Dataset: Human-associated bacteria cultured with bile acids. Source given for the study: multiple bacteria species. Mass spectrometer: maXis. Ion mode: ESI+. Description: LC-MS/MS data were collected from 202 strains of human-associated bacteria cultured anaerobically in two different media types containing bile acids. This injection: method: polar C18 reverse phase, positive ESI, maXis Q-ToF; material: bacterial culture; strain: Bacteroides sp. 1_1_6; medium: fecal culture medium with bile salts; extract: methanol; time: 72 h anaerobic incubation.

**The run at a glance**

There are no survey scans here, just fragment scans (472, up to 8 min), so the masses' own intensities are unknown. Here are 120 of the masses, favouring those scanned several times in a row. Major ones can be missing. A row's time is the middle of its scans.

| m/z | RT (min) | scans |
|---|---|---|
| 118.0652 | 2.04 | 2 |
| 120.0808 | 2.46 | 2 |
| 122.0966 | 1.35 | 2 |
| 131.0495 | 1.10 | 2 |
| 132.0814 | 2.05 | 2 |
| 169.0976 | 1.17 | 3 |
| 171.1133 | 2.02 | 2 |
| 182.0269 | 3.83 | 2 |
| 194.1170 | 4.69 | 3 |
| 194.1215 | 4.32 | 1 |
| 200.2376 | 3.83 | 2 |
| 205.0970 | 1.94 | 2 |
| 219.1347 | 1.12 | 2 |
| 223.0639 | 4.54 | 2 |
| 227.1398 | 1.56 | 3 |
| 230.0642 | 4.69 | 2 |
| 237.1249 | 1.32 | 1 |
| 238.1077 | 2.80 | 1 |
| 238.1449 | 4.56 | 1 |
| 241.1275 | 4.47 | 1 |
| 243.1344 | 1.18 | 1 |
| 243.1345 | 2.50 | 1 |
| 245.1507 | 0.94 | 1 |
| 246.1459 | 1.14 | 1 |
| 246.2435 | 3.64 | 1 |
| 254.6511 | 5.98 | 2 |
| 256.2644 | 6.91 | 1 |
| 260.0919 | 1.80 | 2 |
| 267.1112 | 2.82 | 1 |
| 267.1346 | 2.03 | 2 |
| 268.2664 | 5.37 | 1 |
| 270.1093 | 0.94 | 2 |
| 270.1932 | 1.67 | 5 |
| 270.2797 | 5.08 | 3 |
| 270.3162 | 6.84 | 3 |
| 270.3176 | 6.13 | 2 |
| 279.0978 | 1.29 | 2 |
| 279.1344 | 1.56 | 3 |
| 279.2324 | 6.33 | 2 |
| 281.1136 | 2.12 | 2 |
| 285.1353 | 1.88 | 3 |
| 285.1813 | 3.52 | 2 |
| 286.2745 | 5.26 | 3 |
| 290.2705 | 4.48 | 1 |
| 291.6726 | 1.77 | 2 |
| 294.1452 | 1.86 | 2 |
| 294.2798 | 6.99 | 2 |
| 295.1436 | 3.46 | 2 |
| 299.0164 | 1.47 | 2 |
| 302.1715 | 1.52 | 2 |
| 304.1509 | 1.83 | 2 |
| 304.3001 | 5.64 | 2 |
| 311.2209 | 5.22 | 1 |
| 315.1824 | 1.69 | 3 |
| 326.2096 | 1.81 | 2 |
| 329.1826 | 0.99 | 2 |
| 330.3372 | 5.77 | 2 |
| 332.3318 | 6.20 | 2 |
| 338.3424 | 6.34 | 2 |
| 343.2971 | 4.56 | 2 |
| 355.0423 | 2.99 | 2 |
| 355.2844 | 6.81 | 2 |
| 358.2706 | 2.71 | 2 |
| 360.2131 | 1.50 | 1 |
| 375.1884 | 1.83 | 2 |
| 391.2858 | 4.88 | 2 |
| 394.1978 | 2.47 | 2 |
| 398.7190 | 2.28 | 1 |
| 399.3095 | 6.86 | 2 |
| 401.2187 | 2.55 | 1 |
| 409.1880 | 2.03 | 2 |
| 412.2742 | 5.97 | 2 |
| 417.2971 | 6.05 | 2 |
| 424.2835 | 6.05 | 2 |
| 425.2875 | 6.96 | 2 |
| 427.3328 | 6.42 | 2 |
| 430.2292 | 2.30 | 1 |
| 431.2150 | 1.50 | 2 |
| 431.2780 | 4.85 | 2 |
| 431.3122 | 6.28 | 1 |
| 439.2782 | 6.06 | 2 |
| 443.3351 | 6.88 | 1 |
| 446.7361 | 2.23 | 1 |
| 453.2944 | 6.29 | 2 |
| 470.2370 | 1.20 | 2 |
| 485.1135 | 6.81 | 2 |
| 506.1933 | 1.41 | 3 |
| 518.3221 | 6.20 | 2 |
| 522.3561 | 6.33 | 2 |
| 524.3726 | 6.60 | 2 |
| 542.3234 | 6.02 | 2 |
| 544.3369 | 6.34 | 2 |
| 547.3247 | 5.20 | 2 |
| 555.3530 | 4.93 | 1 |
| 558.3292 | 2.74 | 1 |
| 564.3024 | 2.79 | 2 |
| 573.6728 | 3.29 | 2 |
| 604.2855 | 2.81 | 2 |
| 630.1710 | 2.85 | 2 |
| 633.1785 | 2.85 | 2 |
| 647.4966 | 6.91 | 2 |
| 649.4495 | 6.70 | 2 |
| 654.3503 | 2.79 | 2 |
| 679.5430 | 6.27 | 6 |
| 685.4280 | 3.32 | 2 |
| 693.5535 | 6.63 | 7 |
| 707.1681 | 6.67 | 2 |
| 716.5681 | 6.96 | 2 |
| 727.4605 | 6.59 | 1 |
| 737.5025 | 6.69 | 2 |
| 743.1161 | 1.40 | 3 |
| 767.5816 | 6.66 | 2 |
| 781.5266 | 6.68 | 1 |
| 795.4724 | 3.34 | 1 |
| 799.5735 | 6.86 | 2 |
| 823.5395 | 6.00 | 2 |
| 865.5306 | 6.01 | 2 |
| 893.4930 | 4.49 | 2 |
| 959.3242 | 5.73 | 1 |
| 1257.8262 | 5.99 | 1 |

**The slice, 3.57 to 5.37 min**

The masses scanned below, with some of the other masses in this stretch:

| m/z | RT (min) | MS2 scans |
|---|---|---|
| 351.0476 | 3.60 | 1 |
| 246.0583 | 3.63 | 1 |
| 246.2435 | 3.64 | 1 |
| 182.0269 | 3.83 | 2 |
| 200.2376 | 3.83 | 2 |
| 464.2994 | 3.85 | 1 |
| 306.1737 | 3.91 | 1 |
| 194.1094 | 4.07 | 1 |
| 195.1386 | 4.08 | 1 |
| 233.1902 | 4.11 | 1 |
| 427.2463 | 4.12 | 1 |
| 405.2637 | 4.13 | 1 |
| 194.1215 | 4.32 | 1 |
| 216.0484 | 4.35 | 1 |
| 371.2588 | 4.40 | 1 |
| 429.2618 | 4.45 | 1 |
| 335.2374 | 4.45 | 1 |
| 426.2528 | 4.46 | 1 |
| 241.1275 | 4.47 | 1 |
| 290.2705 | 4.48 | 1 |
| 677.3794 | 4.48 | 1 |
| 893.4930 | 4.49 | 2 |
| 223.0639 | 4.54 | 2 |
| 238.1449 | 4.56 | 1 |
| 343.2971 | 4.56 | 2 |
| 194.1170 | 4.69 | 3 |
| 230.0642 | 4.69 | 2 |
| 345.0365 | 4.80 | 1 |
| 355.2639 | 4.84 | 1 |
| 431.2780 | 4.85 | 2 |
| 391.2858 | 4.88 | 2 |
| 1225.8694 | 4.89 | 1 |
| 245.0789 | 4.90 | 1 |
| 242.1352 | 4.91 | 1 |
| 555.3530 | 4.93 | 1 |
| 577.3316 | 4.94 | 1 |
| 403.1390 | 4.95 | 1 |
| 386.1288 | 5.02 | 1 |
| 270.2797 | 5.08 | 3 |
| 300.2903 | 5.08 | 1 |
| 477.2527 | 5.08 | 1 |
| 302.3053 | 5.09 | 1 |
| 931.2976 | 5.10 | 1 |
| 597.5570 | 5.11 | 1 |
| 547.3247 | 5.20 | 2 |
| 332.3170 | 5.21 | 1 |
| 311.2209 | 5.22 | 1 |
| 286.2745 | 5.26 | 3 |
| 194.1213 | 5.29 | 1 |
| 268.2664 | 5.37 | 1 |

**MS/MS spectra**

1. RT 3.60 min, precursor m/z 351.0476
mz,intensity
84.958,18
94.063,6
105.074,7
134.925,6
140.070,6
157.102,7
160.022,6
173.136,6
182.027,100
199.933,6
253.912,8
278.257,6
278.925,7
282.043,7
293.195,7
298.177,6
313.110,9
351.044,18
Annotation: Formula: undetermined. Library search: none.

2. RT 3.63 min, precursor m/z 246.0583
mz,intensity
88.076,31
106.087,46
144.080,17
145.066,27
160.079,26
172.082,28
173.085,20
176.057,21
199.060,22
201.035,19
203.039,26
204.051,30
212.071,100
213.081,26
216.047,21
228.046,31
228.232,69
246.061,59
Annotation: Best ion formula, uncertain: C13H12NO2S+. A better scan would help confirm this.

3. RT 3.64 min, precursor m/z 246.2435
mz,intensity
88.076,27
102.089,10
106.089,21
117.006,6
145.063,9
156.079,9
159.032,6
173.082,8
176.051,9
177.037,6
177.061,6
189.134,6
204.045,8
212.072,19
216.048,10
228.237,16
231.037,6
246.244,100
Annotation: Best ion formula, uncertain: C14H32NO2+.

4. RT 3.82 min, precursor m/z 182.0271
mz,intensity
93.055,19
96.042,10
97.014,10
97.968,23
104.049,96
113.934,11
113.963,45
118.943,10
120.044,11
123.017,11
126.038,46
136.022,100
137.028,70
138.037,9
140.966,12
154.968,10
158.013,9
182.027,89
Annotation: Best ion formula, uncertain: C8H8NO2S+. Estimated probability 0.55.
Annotated peaks: 104.049 C7H6N+ | 120.044 C7H6NO+ | 126.038 C6H8NS+ | 136.022 C7H6NS+ | 137.028 C7H7NS+• | 138.037 C7H8NS+ | 182.027 precursor
Structure candidates for C8H7NO2S [M+H]+, most likely first: 2H-thieno[3,2-b]pyridine-4-carboxylic acid, O=C(O)N1C=CC=C2SCC=C21, p=0.05 | [1,3]thiazolo[3,2-a]pyridine-8a-carboxylic acid, O=C(O)C12C=CC=CN1C=CS2, p=0.04 | 2,7-dihydroxy-6-methylbenzothiazole, Cc1ccc2nc(O)sc2c1O, p=0.04 | 4-Methyl-4H-thieno[3,2-b]pyrrole-5-carboxylic acid, Cn1c(C(=O)O)cc2sccc21, p=0.04 | other, p=0.83

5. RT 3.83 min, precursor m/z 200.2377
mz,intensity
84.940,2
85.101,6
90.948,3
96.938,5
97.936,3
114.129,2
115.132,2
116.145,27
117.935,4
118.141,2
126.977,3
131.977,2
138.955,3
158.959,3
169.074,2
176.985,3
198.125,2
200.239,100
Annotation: Small ions: 114.129 C7H16N+, 85.101 C6H13+. Formula: undetermined. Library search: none.

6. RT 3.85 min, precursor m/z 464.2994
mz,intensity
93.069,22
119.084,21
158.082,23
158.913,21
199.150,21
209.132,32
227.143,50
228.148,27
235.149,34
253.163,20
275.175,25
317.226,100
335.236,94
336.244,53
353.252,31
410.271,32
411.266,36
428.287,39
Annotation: C26H42NO6+; most likely C26H41NO6 as [M+H]+. No structure assigned.

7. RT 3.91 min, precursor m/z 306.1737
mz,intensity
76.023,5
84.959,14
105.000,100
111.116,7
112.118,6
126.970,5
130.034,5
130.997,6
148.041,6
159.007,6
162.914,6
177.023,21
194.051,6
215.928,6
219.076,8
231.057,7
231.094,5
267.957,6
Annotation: Best ion formula, uncertain: C14H28NO4S+. A better scan would help confirm this. Estimated probability 0.78.
Annotated peaks: 105.000 C3H5O2S+ | 111.116 C8H15+

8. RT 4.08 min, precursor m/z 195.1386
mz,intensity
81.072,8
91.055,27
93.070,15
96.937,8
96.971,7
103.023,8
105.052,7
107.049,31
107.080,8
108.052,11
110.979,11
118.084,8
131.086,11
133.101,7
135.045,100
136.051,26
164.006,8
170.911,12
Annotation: Best ion formula, uncertain: C12H19O2+. Much of the strong signal is not assigned to this ion.

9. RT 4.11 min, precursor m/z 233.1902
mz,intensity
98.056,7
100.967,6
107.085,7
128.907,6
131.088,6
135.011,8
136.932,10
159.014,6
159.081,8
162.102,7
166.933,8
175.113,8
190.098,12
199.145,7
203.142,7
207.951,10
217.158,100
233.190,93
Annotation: Best ion formula, uncertain: C16H25O+. Estimated probability 0.84.
Annotated peaks: 107.085 C8H11+ | 217.158 C15H21O+ | 233.190 precursor
Structure candidates for C16H24O [M+H]+, most likely first: 1-(2,6,6-Trimethyl-2-cyclohexen-1-yl)-1,6-heptadien-3-one, C=CCCC(=O)C=CC1C(C)=CCCC1(C)C, p=0.25 | 1-(2,6,6-trimethylcyclohexen-1-yl)hepta-1,6-dien-3-one, C=CCCC(=O)C=CC1=C(C)CCCC1(C)C, p=0.03 | other, p=0.72

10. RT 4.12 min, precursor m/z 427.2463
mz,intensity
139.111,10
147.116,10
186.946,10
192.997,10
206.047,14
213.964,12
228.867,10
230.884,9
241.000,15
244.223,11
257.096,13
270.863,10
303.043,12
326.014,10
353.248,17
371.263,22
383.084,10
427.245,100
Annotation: The ion is C24H36NaO5+. Another ion of the same compound would help confirm this.

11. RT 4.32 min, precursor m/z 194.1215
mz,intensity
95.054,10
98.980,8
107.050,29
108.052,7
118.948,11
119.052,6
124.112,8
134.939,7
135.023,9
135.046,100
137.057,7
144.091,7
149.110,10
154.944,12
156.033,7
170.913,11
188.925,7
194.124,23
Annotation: Formula: undetermined. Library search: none.

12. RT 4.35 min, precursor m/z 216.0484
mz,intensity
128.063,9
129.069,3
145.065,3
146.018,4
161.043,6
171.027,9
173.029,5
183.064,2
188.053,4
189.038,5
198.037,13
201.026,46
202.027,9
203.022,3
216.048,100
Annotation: C12H10NOS+; most likely C12H9NOS as [M+H]+. No structure assigned.

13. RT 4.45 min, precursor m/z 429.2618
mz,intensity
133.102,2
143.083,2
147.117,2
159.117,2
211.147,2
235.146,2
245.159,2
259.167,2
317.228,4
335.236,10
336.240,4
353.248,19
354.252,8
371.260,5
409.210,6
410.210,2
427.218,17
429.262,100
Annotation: Tentatively 7-Ketodeoxycholic acid, CC(CCC(=O)O)C1CCC2C3C(=O)CC4CC(O)CCC4(C)C3CC(O)C12C (C24H38O5, [M+Na]+). Estimated probability 0.55. Class: Steroids and steroid derivatives.
Annotated peaks: 133.102 C10H13+ | 147.117 C11H15+ | 159.117 C12H15+ | 259.167 C15H24NaO2+ | 353.248 C24H33O2+ | 371.260 C24H35O3+ | 429.262 precursor
Structure candidates for C24H38O5 [M+Na]+, most likely first: 7-Ketodeoxycholic acid, CC(CCC(=O)O)C1CCC2C3C(=O)CC4CC(O)CCC4(C)C3CC(O)C12C, p=0.55 | CC(CCC(=O)O)C1CCC2C3C(=O)C(O)C4CC(O)CCC4(C)C3CCC12C, p=0.07 | CC(CCC(=O)O)C1CCC2C3C(=O)CC4CC(O)CCC4(C)C3C(O)CC12C, p=0.06 | other, p=0.32

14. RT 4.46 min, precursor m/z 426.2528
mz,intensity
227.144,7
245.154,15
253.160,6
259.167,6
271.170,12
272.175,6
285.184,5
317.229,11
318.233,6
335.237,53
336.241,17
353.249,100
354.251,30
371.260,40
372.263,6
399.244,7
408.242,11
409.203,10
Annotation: Precursor loses H2O to 408.242. Formula: undetermined. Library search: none.

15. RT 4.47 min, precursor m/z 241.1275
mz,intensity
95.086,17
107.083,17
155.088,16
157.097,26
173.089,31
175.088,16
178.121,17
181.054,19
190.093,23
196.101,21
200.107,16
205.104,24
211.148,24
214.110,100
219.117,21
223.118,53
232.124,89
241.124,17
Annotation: Precursor loses H2O to 223.118. Small ions: 95.086 C7H11+. Formula: undetermined. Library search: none.

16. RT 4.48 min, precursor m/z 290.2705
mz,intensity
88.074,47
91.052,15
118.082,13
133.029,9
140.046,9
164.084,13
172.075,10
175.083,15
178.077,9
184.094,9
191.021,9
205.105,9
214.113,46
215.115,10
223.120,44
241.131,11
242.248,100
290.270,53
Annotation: Best ion formula, uncertain: C16H36NO3+. A better scan would help confirm this.

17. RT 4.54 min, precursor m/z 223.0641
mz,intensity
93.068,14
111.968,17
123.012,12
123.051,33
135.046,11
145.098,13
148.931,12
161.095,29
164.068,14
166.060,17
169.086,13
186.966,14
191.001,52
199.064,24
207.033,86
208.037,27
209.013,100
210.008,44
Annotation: Best ion formula, uncertain: C9H19S3+. A better scan would help confirm this. Much of the strong signal is not assigned to this ion.

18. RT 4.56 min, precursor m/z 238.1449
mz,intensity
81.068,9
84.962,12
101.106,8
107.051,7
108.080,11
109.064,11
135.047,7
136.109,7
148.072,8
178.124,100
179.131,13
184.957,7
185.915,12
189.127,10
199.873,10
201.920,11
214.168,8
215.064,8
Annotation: C13H20NO3+; most likely C13H19NO3 as [M+H]+. No structure assigned. A better scan would help confirm this. Estimated probability 0.83.
Annotated peaks: 109.064 C7H9O+ | 178.124 C11H16NO+ | 179.131 C11H17NO+•

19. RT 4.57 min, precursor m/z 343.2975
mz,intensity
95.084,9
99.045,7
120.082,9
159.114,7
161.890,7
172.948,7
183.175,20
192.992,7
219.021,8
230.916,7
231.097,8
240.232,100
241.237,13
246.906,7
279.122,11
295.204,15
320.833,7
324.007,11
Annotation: The ion is C19H39N2O3+. Estimated probability 0.92. Class: Carboxylic acids and derivatives. A better scan would help confirm this.
Annotated peaks: 120.082 C8H10N+ | 183.175 C12H23O+ | 240.232 C15H30NO+

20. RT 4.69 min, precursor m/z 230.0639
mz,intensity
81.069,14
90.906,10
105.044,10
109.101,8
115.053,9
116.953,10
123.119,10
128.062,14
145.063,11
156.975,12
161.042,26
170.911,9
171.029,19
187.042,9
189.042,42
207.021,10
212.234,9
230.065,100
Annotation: Best ion formula, uncertain: C13H12NOS+. A better scan would help confirm this.

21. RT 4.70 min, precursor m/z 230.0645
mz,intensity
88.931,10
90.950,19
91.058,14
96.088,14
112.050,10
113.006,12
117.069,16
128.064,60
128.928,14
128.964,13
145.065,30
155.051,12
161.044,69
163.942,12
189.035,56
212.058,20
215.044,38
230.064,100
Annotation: Best ion formula, uncertain: C13H12NOS+. A better scan would help confirm this. Much of the strong signal is not assigned to this ion.

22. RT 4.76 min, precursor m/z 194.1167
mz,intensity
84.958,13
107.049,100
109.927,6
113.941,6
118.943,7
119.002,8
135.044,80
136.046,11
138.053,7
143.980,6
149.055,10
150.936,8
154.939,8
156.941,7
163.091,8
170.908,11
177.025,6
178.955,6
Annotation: Best ion formula, uncertain: C11H16NO2+. A better scan would help confirm this. Estimated probability 0.89.
Annotated peaks: 107.049 C7H7O+ | 135.044 C8H7O2+

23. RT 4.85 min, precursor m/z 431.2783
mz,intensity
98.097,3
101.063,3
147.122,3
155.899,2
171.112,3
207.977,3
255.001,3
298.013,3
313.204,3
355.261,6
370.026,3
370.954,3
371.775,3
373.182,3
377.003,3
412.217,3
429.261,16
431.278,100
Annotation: The ion is C24H40NaO5+. A better scan would help confirm this.

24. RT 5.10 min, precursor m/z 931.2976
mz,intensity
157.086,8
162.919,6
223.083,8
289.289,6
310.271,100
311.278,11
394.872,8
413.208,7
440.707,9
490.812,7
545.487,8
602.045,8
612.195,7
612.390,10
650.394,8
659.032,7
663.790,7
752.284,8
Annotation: Small ions: 157.086 C8H13O3+. Formula: undetermined. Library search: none.

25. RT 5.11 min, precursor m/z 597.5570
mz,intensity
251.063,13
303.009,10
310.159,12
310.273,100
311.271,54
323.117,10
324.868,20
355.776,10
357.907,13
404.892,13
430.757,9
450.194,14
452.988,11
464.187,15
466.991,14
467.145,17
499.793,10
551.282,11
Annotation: Best ion formula, uncertain: C36H73N2O4+.

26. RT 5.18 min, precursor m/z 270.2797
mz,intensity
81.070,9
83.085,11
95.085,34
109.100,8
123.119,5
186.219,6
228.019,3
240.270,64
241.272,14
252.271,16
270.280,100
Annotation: C17H36NO+; most likely C17H35NO as [M+H]+. No structure assigned. A better scan would help confirm this. Estimated probability 0.77.
Annotated peaks: 81.070 C6H9+ | 83.085 C6H11+ | 95.085 C7H11+ | 240.270 C16H34N+ | 270.280 precursor
Structure candidates for C17H35NO [M+H]+, most likely first: 2-aminoheptadec-3-en-1-ol, CCCCCCCCCCCCCC=CC(N)CO, p=0.12 | other, p=0.88

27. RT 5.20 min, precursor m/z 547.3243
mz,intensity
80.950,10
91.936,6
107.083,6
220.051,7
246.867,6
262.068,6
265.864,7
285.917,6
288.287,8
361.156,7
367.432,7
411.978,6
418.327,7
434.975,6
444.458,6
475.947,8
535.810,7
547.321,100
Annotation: Best ion formula, uncertain: C29H48NaO8+. Another ion of the same compound would help confirm this.

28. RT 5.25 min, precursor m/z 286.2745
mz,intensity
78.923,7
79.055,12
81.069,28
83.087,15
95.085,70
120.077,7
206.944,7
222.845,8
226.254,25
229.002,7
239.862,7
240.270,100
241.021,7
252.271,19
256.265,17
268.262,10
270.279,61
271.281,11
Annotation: The ion is C17H36NO2+.

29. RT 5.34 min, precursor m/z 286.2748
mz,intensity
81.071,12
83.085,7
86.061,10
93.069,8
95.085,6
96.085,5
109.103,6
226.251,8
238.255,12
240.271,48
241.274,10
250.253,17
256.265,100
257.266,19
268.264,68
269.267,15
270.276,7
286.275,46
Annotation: C17H36NO2+; most likely C17H35NO2 as [M+H]+. No structure assigned. Estimated probability 0.84.
Annotated peaks: 81.071 C6H9+ | 83.085 C6H11+ | 86.061 C4H8NO+ | 95.085 C7H11+ | 250.253 C17H32N+ | 256.265 C16H34NO+ | 268.264 C17H34NO+ | 286.275 precursor
Structure candidates for C17H35NO2 [M+H]+, most likely first: 3-dehydro-15-methylhexadecasphinganine, CC(C)CCCCCCCCCCCC(=O)C(N)CO, p=0.15 | 2-amino-1-hydroxyheptadecan-3-one, CCCCCCCCCCCCCCC(=O)C(N)CO, p=0.07 | other, p=0.78

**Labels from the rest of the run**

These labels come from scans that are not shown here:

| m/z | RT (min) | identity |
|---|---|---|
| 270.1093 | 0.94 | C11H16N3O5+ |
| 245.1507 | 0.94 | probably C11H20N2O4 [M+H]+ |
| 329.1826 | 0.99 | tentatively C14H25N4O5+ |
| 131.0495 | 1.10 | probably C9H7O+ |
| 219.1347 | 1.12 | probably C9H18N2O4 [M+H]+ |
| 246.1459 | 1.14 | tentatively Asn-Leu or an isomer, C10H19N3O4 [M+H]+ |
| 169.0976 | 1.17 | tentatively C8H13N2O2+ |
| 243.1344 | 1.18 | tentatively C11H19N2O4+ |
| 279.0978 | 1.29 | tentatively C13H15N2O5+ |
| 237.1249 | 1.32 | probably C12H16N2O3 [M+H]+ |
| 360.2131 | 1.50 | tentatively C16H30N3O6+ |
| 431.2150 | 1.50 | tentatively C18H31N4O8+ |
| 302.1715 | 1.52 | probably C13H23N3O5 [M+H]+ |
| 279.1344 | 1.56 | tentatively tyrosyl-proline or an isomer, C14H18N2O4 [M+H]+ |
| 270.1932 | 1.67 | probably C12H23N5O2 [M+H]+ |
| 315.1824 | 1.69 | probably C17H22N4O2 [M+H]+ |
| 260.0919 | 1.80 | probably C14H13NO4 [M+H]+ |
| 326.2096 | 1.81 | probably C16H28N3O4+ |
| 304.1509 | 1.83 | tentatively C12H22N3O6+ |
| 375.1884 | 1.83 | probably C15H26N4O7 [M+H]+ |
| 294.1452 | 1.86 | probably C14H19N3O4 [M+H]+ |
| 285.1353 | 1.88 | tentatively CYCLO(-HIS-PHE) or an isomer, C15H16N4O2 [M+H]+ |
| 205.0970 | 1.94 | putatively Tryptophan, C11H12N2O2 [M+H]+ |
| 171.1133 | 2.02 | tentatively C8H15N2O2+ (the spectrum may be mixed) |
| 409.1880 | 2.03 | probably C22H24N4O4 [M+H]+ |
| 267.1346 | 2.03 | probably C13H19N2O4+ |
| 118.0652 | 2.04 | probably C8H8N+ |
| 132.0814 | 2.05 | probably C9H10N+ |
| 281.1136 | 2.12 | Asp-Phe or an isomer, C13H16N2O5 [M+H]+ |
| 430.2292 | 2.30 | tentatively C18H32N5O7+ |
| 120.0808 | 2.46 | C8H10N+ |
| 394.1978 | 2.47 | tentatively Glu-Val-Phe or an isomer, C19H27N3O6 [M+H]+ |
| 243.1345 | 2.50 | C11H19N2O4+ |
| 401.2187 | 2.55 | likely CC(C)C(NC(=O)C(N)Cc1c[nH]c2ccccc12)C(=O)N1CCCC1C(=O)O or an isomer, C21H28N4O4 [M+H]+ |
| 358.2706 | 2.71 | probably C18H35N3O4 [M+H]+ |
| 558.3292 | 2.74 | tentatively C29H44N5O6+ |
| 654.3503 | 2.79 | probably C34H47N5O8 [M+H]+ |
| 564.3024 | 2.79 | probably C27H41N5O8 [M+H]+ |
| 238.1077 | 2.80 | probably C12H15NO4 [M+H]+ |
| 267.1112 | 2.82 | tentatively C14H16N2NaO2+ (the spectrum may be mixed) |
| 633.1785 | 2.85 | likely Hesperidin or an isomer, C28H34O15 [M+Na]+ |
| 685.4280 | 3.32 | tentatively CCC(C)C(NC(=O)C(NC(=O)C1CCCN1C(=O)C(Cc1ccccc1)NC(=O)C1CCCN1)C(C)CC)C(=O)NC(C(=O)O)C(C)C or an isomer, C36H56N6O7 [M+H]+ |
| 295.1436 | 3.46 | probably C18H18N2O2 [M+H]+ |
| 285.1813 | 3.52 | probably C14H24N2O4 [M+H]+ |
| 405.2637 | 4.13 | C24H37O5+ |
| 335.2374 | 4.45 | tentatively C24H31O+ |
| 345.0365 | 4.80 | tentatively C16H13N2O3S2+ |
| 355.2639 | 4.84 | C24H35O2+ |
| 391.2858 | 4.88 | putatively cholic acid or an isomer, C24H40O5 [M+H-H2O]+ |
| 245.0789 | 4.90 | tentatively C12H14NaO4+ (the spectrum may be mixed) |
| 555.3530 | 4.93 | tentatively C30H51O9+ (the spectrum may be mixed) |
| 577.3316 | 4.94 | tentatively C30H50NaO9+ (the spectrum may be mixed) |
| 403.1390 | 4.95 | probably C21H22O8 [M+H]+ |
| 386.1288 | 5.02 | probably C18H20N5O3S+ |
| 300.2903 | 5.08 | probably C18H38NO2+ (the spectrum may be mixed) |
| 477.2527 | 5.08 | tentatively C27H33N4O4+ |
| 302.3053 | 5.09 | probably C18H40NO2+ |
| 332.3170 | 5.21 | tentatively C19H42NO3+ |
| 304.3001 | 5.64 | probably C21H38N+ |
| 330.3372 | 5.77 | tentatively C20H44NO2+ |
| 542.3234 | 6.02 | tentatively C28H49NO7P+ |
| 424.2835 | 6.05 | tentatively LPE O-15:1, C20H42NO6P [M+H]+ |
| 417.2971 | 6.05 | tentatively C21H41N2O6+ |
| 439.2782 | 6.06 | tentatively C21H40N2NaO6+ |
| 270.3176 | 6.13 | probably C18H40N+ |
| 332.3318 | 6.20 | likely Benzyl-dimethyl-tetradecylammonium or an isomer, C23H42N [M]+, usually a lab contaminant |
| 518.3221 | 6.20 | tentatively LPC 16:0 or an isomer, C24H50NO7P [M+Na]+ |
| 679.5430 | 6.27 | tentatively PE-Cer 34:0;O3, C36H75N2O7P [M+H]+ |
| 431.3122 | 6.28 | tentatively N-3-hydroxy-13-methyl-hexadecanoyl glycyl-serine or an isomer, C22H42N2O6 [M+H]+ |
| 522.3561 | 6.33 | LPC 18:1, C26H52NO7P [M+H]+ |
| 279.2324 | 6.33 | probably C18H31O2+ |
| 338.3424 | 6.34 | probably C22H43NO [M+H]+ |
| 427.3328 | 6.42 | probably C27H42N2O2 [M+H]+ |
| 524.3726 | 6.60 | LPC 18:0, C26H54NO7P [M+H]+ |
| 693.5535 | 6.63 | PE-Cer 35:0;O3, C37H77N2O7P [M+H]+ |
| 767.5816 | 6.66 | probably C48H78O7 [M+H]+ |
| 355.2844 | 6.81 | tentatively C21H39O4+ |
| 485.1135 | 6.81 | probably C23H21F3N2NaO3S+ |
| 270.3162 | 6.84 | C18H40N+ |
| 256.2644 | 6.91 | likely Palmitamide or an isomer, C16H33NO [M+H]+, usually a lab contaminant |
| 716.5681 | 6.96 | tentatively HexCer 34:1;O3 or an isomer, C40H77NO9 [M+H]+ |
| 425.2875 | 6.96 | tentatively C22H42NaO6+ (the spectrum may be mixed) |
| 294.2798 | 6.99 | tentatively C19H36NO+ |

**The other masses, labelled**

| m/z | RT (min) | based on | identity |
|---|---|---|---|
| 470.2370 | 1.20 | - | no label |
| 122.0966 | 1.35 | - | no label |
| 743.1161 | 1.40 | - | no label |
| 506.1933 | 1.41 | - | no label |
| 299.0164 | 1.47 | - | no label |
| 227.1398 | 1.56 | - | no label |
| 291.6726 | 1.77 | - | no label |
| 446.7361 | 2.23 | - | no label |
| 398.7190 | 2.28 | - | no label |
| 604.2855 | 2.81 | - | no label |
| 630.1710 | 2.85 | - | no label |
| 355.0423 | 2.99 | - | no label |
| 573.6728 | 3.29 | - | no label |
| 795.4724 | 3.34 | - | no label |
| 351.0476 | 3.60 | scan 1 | no label |
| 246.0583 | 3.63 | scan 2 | tentatively C13H12NO2S+ |
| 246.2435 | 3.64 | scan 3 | tentatively C14H32NO2+ |
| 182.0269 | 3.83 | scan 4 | tentatively C8H8NO2S+ |
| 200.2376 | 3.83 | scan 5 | no label |
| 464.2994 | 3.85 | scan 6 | probably C26H41NO6 [M+H]+ |
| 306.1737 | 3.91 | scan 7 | tentatively C14H28NO4S+ |
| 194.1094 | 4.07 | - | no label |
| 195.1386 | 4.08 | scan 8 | tentatively C12H19O2+ (the spectrum may be mixed) |
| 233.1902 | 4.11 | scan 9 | tentatively C16H25O+ |
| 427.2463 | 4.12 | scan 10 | probably C24H36NaO5+ |
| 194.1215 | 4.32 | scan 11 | no label |
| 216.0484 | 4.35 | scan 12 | probably C12H9NOS [M+H]+ |
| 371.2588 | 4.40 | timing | probably [M+H-2H2O]+ of the molecule that gives 429.2618 (tentatively 7-Ketodeoxycholic acid) |
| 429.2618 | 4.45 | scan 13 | tentatively 7-Ketodeoxycholic acid, C24H38O5 [M+Na]+ |
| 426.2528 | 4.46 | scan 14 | no label |
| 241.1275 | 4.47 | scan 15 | no label |
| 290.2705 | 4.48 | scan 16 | tentatively C16H36NO3+ |
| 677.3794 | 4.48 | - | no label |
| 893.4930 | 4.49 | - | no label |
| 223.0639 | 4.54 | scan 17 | tentatively C9H19S3+ (the spectrum may be mixed) |
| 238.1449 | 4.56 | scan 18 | probably C13H19NO3 [M+H]+ |
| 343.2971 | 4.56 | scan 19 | probably C19H39N2O3+ |
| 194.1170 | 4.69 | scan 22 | tentatively C11H16NO2+ |
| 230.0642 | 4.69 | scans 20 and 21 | tentatively C13H12NOS+ |
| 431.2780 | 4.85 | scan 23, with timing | probably [M+Na]+ of the molecule that gives 391.2858 (putatively cholic acid or an isomer) |
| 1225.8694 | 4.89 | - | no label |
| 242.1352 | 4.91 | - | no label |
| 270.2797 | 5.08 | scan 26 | probably C17H35NO [M+H]+ |
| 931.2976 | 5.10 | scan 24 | no label |
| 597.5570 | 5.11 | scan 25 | tentatively C36H73N2O4+ |
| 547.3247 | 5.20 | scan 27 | tentatively C29H48NaO8+ |
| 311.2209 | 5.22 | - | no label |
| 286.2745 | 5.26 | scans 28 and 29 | probably C17H35NO2 [M+H]+ |
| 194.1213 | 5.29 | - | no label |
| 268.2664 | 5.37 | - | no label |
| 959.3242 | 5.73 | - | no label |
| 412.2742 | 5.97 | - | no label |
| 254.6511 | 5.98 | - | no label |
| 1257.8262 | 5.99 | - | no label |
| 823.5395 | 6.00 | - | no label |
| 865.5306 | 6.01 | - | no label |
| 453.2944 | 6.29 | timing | probably [M+Na]+ of the molecule that gives 431.3122 (C22H42N2O6) |
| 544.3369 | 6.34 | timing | probably [M+Na]+ of the molecule that gives 522.3561 (LPC 18:1) |
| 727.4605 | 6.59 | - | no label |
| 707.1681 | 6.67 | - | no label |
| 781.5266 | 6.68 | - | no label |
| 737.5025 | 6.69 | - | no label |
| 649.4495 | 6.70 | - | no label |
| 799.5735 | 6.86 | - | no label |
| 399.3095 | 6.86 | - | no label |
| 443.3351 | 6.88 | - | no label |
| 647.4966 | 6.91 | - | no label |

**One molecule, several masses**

- At 4.45 min, 2 masses probably come from one molecule, tentatively 7-Ketodeoxycholic acid (C24H38O5): 429.2618 [M+Na]+ and 371.2588 [M+H-2H2O]+.
- At 4.88 min, 2 masses probably come from one molecule, putatively cholic acid or an isomer (C24H40O5): 391.2858 [M+H-H2O]+ and 431.2780 [M+Na]+.
- At 6.28 min, 2 masses probably come from one molecule, tentatively N-3-hydroxy-13-methyl-hexadecanoyl glycyl-serine or an isomer (C22H42N2O6): 431.3122 [M+H]+ and 453.2944 [M+Na]+.
- At 6.33 min, 2 masses probably come from one molecule, LPC 18:1 (C26H52NO7P): 522.3561 [M+H]+ and 544.3369 [M+Na]+.